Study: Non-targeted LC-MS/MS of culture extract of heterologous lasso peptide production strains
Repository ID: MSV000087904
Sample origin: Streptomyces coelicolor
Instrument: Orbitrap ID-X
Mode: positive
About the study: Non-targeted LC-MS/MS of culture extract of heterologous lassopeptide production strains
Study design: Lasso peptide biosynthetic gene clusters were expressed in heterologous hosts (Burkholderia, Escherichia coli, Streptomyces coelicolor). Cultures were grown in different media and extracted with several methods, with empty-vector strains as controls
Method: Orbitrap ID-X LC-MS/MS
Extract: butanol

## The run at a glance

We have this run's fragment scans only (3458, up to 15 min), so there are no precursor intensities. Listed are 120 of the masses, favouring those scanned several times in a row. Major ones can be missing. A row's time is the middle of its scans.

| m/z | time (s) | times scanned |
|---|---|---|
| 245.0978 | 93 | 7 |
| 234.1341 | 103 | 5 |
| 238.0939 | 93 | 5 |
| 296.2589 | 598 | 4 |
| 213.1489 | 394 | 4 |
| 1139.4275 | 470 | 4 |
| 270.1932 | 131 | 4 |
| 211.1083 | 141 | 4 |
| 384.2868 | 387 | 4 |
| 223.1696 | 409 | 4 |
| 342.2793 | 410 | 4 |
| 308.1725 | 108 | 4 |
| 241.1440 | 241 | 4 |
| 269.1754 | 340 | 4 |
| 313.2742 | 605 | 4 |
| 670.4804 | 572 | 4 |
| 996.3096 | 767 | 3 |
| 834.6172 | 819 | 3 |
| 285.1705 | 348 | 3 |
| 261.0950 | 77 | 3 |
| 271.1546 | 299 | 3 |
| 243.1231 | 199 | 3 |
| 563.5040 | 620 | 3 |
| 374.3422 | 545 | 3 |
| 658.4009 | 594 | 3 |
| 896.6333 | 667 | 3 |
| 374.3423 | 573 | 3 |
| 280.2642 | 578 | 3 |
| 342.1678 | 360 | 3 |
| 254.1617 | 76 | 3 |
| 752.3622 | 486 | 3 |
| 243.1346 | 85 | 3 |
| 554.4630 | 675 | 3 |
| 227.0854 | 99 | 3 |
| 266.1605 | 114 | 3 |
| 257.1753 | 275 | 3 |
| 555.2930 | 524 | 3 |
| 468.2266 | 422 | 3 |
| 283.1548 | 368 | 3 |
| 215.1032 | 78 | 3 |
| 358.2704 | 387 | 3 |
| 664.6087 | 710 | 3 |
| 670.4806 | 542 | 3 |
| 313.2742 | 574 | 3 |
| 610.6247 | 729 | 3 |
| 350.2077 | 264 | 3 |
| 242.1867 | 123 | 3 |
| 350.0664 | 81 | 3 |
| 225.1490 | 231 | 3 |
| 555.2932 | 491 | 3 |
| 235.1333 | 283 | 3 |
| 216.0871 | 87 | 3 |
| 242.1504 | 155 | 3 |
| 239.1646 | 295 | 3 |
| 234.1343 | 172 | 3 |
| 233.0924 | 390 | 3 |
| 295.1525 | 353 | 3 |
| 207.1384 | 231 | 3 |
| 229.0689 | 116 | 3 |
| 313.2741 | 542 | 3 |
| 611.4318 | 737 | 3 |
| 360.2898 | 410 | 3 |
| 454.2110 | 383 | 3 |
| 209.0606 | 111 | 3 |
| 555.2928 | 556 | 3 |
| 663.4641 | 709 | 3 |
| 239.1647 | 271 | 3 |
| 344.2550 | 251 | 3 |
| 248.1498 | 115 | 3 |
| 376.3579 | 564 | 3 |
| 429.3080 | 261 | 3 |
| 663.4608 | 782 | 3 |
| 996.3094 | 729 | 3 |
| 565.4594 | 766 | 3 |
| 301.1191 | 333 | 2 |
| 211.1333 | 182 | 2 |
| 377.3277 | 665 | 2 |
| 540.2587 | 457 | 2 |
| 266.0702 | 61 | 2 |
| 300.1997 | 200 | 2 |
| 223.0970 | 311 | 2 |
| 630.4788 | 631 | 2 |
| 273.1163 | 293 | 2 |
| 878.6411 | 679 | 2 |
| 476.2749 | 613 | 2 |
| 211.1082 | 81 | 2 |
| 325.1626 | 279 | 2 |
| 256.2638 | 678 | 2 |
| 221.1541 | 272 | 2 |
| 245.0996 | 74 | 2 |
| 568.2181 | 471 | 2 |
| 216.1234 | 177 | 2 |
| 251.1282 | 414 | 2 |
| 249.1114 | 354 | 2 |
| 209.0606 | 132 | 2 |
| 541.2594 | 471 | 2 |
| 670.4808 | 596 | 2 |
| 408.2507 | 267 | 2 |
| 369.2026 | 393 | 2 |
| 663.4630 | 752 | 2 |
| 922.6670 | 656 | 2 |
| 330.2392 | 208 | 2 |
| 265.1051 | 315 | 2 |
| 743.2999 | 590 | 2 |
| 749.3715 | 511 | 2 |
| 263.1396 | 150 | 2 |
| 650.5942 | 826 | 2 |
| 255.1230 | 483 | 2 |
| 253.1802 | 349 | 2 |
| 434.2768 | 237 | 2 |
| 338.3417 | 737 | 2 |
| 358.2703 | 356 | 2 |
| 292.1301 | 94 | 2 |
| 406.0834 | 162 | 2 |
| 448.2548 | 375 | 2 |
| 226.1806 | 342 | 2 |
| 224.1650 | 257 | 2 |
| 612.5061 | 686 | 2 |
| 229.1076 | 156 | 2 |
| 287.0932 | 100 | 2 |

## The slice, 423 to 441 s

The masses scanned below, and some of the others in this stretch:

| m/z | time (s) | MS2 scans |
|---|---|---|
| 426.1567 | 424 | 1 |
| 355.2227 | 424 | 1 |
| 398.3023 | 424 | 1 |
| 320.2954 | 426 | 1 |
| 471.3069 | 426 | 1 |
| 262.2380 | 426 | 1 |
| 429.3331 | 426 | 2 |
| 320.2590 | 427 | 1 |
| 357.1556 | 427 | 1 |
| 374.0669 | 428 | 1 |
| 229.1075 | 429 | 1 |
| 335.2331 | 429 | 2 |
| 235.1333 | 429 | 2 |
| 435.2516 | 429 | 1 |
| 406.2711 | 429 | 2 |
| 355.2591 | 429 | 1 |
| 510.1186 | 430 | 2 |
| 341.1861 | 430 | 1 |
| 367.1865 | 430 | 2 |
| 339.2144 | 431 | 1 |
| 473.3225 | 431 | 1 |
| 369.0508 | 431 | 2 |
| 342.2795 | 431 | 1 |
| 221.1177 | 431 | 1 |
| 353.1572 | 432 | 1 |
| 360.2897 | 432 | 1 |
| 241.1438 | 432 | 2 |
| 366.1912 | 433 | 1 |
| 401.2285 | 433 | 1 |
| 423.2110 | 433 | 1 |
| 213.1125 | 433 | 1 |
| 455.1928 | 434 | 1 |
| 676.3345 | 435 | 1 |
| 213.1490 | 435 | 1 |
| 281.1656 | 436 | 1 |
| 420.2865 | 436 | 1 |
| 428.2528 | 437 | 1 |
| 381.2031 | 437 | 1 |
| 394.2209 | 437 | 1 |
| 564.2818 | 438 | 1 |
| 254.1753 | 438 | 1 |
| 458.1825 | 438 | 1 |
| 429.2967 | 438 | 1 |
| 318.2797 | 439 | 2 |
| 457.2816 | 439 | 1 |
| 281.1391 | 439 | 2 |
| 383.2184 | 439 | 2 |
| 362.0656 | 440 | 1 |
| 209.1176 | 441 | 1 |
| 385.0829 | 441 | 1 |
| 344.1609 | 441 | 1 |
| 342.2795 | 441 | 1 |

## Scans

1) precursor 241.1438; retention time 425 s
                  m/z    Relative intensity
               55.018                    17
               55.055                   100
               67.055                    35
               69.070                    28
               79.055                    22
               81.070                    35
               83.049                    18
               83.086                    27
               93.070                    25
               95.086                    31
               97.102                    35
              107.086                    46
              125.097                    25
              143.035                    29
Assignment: Likely formula C13H20O4 ([M+H]+, ion C13H21O4+).
Fragment ions:
125.097 = C8H13O+
107.086 = C8H11+
97.102 = C7H13+
95.086 = C7H11+
93.070 = C7H9+
83.086 = C6H11+
83.049 = C5H7O+
81.070 = C6H9+
79.055 = C6H7+
69.070 = C5H9+
67.055 = C5H7+
55.055 = C4H7+
55.018 = C3H3O+

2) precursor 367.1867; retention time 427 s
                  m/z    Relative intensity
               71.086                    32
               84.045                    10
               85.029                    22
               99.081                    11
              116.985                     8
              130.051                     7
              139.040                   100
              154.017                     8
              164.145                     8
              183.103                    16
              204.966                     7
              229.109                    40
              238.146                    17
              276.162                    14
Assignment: Best ion formula, uncertain: C18H27N2O6+.
Fragment ions:
238.146 = C16H18N2+•
229.109 = C14H15NO2+•
139.040 = C7H7O3+
130.051 = C5H8NO3+
99.081 = C6H11O+
85.029 = C4H5O2+
84.045 = C4H6NO+
71.086 = C5H11+

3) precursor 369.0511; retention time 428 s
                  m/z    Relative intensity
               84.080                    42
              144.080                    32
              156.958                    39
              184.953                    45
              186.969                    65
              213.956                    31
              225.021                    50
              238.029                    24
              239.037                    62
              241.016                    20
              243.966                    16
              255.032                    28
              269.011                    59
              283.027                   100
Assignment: By mass alone: 144.080 C10H10N+, 84.080 C5H10N+.

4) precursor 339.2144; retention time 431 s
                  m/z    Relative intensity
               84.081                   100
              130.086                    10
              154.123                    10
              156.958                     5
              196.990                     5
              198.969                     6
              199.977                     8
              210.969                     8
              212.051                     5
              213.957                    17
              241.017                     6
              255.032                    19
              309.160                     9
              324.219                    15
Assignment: By mass alone: 154.123 C9H16NO+, 130.086 C6H12NO2+, 84.081 C5H10N+.

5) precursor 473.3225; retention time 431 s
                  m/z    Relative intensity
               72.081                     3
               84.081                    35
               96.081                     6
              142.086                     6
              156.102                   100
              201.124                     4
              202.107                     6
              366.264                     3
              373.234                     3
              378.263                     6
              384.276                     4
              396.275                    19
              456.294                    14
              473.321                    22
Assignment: Best ion formula, uncertain: C24H45N2O7+.
Fragment ions:
473.321 = precursor
456.294 = C24H42NO7+ (loss of NH3)
396.275 = C22H38NO5+ (loss of C2H7NO2)
378.263 = C22H36NO4+
202.107 = C9H16NO4+
156.102 = C8H14NO2+
142.086 = C7H12NO2+
96.081 = C6H10N+
84.081 = C5H10N+

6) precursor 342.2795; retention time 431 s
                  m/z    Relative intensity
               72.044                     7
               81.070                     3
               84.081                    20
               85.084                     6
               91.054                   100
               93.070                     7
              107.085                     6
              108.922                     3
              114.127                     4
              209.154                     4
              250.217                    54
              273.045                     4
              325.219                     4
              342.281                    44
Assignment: Composition C23H36NO+; not identified further.
Fragment ions:
342.281 = precursor
250.217 = C16H28NO+ (loss of C7H8)
114.127 = C7H16N+
107.085 = C8H11+
93.070 = C7H9+
91.054 = C7H7+
84.081 = C5H10N+
72.044 = C3H6NO+

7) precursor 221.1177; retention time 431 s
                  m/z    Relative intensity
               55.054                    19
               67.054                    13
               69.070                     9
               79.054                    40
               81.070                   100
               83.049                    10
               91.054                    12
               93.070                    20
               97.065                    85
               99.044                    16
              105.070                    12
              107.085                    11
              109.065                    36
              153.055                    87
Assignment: Likely formula C13H16O3 ([M+H]+, ion C13H17O3+).
Fragment ions:
153.055 = C8H9O3+ (loss of C5H8)
109.065 = C7H9O+
107.085 = C8H11+
105.070 = C8H9+
99.044 = C5H7O2+
97.065 = C6H9O+
93.070 = C7H9+
91.054 = C7H7+
83.049 = C5H7O+
81.070 = C6H9+
79.054 = C6H7+
69.070 = C5H9+
67.054 = C5H7+
55.054 = C4H7+

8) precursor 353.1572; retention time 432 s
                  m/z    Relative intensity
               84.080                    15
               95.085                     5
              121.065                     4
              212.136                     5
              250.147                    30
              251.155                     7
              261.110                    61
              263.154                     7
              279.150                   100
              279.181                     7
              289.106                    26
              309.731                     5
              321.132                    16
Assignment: By mass alone: 95.085 C7H11+, 84.080 C5H10N+.

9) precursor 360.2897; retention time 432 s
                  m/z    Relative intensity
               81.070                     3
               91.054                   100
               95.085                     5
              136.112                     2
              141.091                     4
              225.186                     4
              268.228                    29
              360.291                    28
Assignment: Composition C23H38NO2+; not identified further.
Fragment ions:
360.291 = precursor
141.091 = C8H13O2+
95.085 = C7H11+
91.054 = C7H7+

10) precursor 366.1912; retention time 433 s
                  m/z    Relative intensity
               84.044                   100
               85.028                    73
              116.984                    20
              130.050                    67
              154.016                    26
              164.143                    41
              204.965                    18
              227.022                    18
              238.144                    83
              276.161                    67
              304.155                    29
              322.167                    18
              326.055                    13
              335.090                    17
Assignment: Composition C19H28NO6+; not identified further.
Fragment ions:
304.155 = C17H22NO4+ (loss of C2H6O2)
238.144 = C13H20NO3+
164.143 = C11H18N+
130.050 = C5H8NO3+
85.028 = C4H5O2+
84.044 = C4H6NO+

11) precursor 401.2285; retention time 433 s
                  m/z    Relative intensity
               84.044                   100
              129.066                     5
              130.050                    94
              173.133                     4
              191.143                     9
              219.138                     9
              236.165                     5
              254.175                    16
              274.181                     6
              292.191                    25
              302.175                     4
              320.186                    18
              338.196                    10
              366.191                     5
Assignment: Likely formula C19H32N2O7 ([M+H]+, ion C19H33N2O7+). Class: Carboxylic acids and derivatives.
Fragment ions:
366.191 = C19H28NO6+ (loss of H2O + NH3)
338.196 = C18H28NO5+ (loss of CH5NO2)
320.186 = C18H26NO4+
302.175 = C18H24NO3+
292.191 = C17H26NO3+
274.181 = C17H24NO2+
254.175 = C14H24NO3+
236.165 = C14H22NO2+
219.138 = C14H19O2+
191.143 = C13H19O+
130.050 = C5H8NO3+
129.066 = C5H9N2O2+
84.044 = C4H6NO+

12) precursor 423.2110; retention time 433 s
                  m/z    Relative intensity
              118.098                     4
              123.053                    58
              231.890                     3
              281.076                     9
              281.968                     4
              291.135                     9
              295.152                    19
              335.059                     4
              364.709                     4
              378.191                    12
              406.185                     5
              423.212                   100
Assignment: Comes out with scan 11, and together they fit one molecule, C19H32N2O7, as [M+H]+ there and [M+Na]+ here. So this ion is probably C19H32N2NaO7+.
Fragment ions:
423.212 = precursor
295.152 = C14H24NaO5+
123.053 = C4H8N2NaO+

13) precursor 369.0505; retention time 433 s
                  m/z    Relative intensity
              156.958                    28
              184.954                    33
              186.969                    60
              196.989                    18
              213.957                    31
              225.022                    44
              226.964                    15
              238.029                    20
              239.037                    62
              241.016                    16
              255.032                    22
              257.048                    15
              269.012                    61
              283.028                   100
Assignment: Ranked ion formulas (unconfirmed): C13H13N4O7S+ 0.51. If right, neutral C13H12N4O7S, [M+H]+. Assuming C13H13N4O7S+: fragment formulas: 257.048 C11H13O5S+, 255.032 C11H11O5S+, 241.016 C10H9O5S+, 239.037 C11H11O4S+, 225.022 C10H9O4S+, 196.989 C8H5O4S+.

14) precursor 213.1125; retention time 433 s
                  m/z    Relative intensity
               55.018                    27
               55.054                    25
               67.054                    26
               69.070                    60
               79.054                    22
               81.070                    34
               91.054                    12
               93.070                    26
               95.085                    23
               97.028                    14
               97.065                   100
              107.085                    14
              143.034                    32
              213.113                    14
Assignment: Composition C11H17O4+; not identified further.
Fragment ions:
213.113 = precursor
143.034 = C6H7O4+ (loss of C5H10)
107.085 = C8H11+
97.065 = C6H9O+
97.028 = C5H5O2+
95.085 = C7H11+
93.070 = C7H9+
91.054 = C7H7+
81.070 = C6H9+
79.054 = C6H7+
69.070 = C5H9+
67.054 = C5H7+
55.054 = C4H7+
55.018 = C3H3O+

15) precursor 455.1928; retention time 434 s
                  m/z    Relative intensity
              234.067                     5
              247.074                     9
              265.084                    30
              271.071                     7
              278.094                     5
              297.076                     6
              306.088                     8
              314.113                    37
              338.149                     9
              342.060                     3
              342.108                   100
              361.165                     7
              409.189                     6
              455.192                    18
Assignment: Ranked ion formulas (unconfirmed): C23H27N4O6+ 0.72. If right, neutral C23H26N4O6, [M+H]+. Assuming C23H27N4O6+: assigned product ions: 342.108 C17H16N3O5+, 338.149 C19H20N3O3+, 314.113 C16H16N3O4+, 306.088 C17H12N3O3+, 297.076 C17H13O5+, 271.071 C14H11N2O4+, 234.067 C14H8N3O+.

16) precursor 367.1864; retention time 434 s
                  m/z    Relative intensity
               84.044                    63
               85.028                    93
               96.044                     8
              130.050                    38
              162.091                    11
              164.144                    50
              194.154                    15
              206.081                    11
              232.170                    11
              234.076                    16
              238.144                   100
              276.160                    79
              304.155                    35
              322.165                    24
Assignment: Composition C18H27N2O6+; not identified further.
Fragment ions:
322.165 = C17H24NO5+ (loss of CH3NO)
304.155 = C17H22NO4+ (loss of CH5NO2)
276.160 = C16H22NO3+ (loss of C2H5NO3)
238.144 = C13H20NO3+
234.076 = C12H12NO4+
232.170 = C15H22NO+
206.081 = C11H12NO3+
194.154 = C12H20NO+
164.144 = C11H18N+
162.091 = C10H12NO+
130.050 = C5H8NO3+
96.044 = C5H6NO+
85.028 = C4H5O2+
84.044 = C4H6NO+

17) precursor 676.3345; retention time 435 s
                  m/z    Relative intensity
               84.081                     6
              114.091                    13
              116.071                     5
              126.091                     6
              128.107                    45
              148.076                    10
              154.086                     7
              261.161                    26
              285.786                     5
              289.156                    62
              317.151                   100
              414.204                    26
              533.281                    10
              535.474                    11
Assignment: By mass alone: 128.107 C7H14NO+, 126.091 C7H12NO+, 116.071 C5H10NO2+, 84.081 C5H10N+.

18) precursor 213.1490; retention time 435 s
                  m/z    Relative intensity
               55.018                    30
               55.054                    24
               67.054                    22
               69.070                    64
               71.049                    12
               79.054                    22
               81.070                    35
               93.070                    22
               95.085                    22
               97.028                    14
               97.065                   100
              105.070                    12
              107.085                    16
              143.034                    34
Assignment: Composition C12H21O3+; not identified further.
Fragment ions:
107.085 = C8H11+
105.070 = C8H9+
97.065 = C6H9O+
97.028 = C5H5O2+
95.085 = C7H11+
93.070 = C7H9+
81.070 = C6H9+
79.054 = C6H7+
71.049 = C4H7O+
69.070 = C5H9+
67.054 = C5H7+
55.054 = C4H7+
55.018 = C3H3O+

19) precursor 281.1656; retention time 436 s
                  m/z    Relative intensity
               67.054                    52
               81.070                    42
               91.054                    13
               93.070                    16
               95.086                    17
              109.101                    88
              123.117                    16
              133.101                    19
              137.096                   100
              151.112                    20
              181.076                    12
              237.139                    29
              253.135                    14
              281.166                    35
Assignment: Likely formula C18H20N2O ([M+H]+, ion C18H21N2O+).
Fragment ions:
281.166 = precursor
237.139 = C16H17N2+ (loss of C2H4O)
181.076 = C12H9N2+
151.112 = C10H15O+
137.096 = C9H13O+
133.101 = C10H13+
123.117 = C9H15+
109.101 = C8H13+
95.086 = C7H11+
93.070 = C7H9+
91.054 = C7H7+
81.070 = C6H9+
67.054 = C5H7+
Structure candidates for C18H20N2O [M+H]+, most likely first:
2-cyclohexyl-N-quinolin-8-ylprop-2-enamide, C=C(C(=O)Nc1cccc2cccnc12)C1CCCCC1: 0.18
3-cyclohexyl-1-(4-phenylimidazol-1-yl)prop-2-en-1-one, O=C(C=CC1CCCCC1)n1cnc(-c2ccccc2)c1: 0.03
not listed: 0.79

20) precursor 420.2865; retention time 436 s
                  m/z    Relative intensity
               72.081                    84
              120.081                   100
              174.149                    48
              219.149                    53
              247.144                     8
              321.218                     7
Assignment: Likely formula C23H37N3O4 ([M+H]+, ion C23H38N3O4+).
Fragment ions:
321.218 = C18H29N2O3+ (loss of C5H9NO)
247.144 = C14H19N2O2+
219.149 = C13H19N2O+
174.149 = C9H20NO2+
120.081 = C8H10N+
72.081 = C4H10N+

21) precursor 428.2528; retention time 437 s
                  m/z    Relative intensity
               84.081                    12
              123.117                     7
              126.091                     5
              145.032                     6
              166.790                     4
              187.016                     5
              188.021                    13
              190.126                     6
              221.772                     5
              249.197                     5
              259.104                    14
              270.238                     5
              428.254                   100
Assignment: Likely formula C22H35N3O4 ([M+Na]+, ion C22H35N3NaO4+). Class: Polypeptides. This ion alone may not settle the call.
Fragment ions:
428.254 = precursor
259.104 = C12H16N2NaO3+
249.197 = C15H25N2O+
126.091 = C7H12NO+
123.117 = C9H15+
84.081 = C5H10N+

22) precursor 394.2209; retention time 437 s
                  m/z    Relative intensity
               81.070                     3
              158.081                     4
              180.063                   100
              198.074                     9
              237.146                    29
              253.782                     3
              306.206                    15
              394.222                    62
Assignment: Likely formula C19H33NO6 ([M+Na]+, ion C19H33NNaO6+). Class: Carboxylic acids and derivatives.
Fragment ions:
394.222 = precursor
306.206 = C18H28NO3+
237.146 = C12H22NaO3+
198.074 = C7H13NNaO4+
180.063 = C7H11NNaO3+
158.081 = C7H12NO3+

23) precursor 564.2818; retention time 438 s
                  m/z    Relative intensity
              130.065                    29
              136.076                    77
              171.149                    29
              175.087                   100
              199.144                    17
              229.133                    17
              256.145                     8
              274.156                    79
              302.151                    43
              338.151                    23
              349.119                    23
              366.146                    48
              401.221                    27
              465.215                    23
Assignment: Likely formula C30H37N5O6 ([M+H]+, ion C30H38N5O6+).
Fragment ions:
366.146 = C20H20N3O4+
349.119 = C20H17N2O4+
338.151 = C19H20N3O3+
274.156 = C15H20N3O2+
256.145 = C15H18N3O+
229.133 = C14H17N2O+
199.144 = C10H19N2O2+
175.087 = C10H11N2O+
171.149 = C9H19N2O+
136.076 = C8H10NO+
130.065 = C9H8N+

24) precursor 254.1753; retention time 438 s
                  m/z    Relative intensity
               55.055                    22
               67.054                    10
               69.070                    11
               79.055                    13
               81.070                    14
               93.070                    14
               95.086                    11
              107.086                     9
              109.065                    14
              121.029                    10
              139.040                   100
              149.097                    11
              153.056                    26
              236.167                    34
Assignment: Composition C14H24NO3+; not identified further.

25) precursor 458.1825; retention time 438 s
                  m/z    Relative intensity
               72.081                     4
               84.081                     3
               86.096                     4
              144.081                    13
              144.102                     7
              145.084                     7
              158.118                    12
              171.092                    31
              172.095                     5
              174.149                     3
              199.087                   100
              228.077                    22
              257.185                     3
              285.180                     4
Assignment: Likely formula C25H23N5O4 ([M+H]+, ion C25H24N5O4+).
Fragment ions:
228.077 = C12H10N3O2+
199.087 = C12H11N2O+
171.092 = C11H11N2+
144.102 = C7H14NO2+
144.081 = C10H10N+
86.096 = C5H12N+
Structure candidates, most likely first:
Fumiquinazoline E, COC1(C)N=C(O)C(CC2(O)c3ccccc3N3C(=O)C(C)NC32)n2c1nc1ccccc1c2=O as [M+H-H2O]+: 0.09
COC1(C)N=C(O)C(Cc2c3n(c4ccccc24)C(=O)C(C)N3)n2c1nc1ccccc1c2=O as [M+H]+ (in silico): 0.05
not listed: 0.86

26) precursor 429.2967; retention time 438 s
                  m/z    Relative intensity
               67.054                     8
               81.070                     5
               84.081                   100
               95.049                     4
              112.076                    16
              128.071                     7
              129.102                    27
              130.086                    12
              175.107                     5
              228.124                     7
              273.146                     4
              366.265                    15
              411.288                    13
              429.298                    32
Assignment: Best ion formula, uncertain: C22H41N2O6+.
Fragment ions:
429.298 = precursor
366.265 = C21H36NO4+ (loss of CH5NO2)
175.107 = C7H15N2O3+
130.086 = C6H12NO2+
129.102 = C6H13N2O+
128.071 = C6H10NO2+
112.076 = C6H10NO+
84.081 = C5H10N+
81.070 = C6H9+
67.054 = C5H7+

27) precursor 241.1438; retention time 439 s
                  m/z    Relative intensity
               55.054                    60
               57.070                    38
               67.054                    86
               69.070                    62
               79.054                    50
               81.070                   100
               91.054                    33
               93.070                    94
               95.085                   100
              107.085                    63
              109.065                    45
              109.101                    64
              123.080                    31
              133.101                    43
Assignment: Likely formula C13H20O4 ([M+H]+, ion C13H21O4+).
Fragment ions:
133.101 = C10H13+
123.080 = C8H11O+
109.101 = C8H13+
109.065 = C7H9O+
107.085 = C8H11+
95.085 = C7H11+
93.070 = C7H9+
91.054 = C7H7+
81.070 = C6H9+
79.054 = C6H7+
69.070 = C5H9+
67.054 = C5H7+
57.070 = C4H9+
55.054 = C4H7+

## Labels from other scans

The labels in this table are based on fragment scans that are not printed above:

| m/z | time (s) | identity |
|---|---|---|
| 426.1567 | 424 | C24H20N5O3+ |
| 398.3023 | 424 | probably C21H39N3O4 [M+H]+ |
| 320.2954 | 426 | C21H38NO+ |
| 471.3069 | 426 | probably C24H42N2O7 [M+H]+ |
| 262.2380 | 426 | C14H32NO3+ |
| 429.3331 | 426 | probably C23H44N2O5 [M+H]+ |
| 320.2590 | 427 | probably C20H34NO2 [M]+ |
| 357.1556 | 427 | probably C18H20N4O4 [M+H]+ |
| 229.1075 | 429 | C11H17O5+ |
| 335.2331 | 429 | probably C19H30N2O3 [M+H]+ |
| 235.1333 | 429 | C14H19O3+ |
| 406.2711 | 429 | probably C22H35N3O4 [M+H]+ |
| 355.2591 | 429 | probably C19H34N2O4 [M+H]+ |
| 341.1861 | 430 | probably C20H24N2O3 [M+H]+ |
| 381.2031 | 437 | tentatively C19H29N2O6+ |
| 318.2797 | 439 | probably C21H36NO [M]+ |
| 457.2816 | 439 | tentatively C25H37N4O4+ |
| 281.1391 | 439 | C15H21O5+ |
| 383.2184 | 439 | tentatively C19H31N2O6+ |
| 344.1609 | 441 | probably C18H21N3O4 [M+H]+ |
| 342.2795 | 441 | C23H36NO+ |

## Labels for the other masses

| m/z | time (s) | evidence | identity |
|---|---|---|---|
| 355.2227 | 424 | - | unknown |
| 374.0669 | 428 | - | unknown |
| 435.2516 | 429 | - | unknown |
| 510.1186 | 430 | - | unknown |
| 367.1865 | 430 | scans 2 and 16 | tentatively C18H27N2O6+ |
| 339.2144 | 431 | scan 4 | unknown |
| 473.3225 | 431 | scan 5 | tentatively C24H45N2O7+ |
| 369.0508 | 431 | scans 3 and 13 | unknown |
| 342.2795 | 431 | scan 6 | C23H36NO+ |
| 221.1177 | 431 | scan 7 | probably C13H16O3 [M+H]+ |
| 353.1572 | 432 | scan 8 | unknown |
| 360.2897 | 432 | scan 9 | C23H38NO2+ |
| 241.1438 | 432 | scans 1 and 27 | probably C13H20O4 [M+H]+ |
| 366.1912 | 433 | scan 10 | C19H28NO6+ |
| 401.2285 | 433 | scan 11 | probably C19H32N2O7 [M+H]+ |
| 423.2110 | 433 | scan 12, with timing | probably [M+Na]+ of the molecule that gives 401.2285 (C19H32N2O7) |
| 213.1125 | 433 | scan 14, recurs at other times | C11H17O4+ (perhaps background, or a peak's tail) |
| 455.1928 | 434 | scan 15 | unknown |
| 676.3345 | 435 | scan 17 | unknown |
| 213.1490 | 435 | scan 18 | C12H21O3+ |
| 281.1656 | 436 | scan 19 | probably C18H20N2O [M+H]+ |
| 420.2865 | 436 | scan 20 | probably C23H37N3O4 [M+H]+ |
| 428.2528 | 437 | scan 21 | probably C22H35N3O4 [M+Na]+ |
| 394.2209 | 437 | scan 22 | probably C19H33NO6 [M+Na]+ |
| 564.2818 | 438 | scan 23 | probably C30H37N5O6 [M+H]+ |
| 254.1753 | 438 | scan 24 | probably C14H24NO3+ |
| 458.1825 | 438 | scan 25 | probably C25H23N5O4 [M+H]+ |
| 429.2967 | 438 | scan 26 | tentatively C22H41N2O6+ |
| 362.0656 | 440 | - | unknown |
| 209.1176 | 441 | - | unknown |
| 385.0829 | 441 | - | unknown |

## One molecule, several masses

- At 433 s, 2 masses probably come from one molecule, C19H32N2O7: 401.2285 [M+H]+ and 423.2110 [M+Na]+.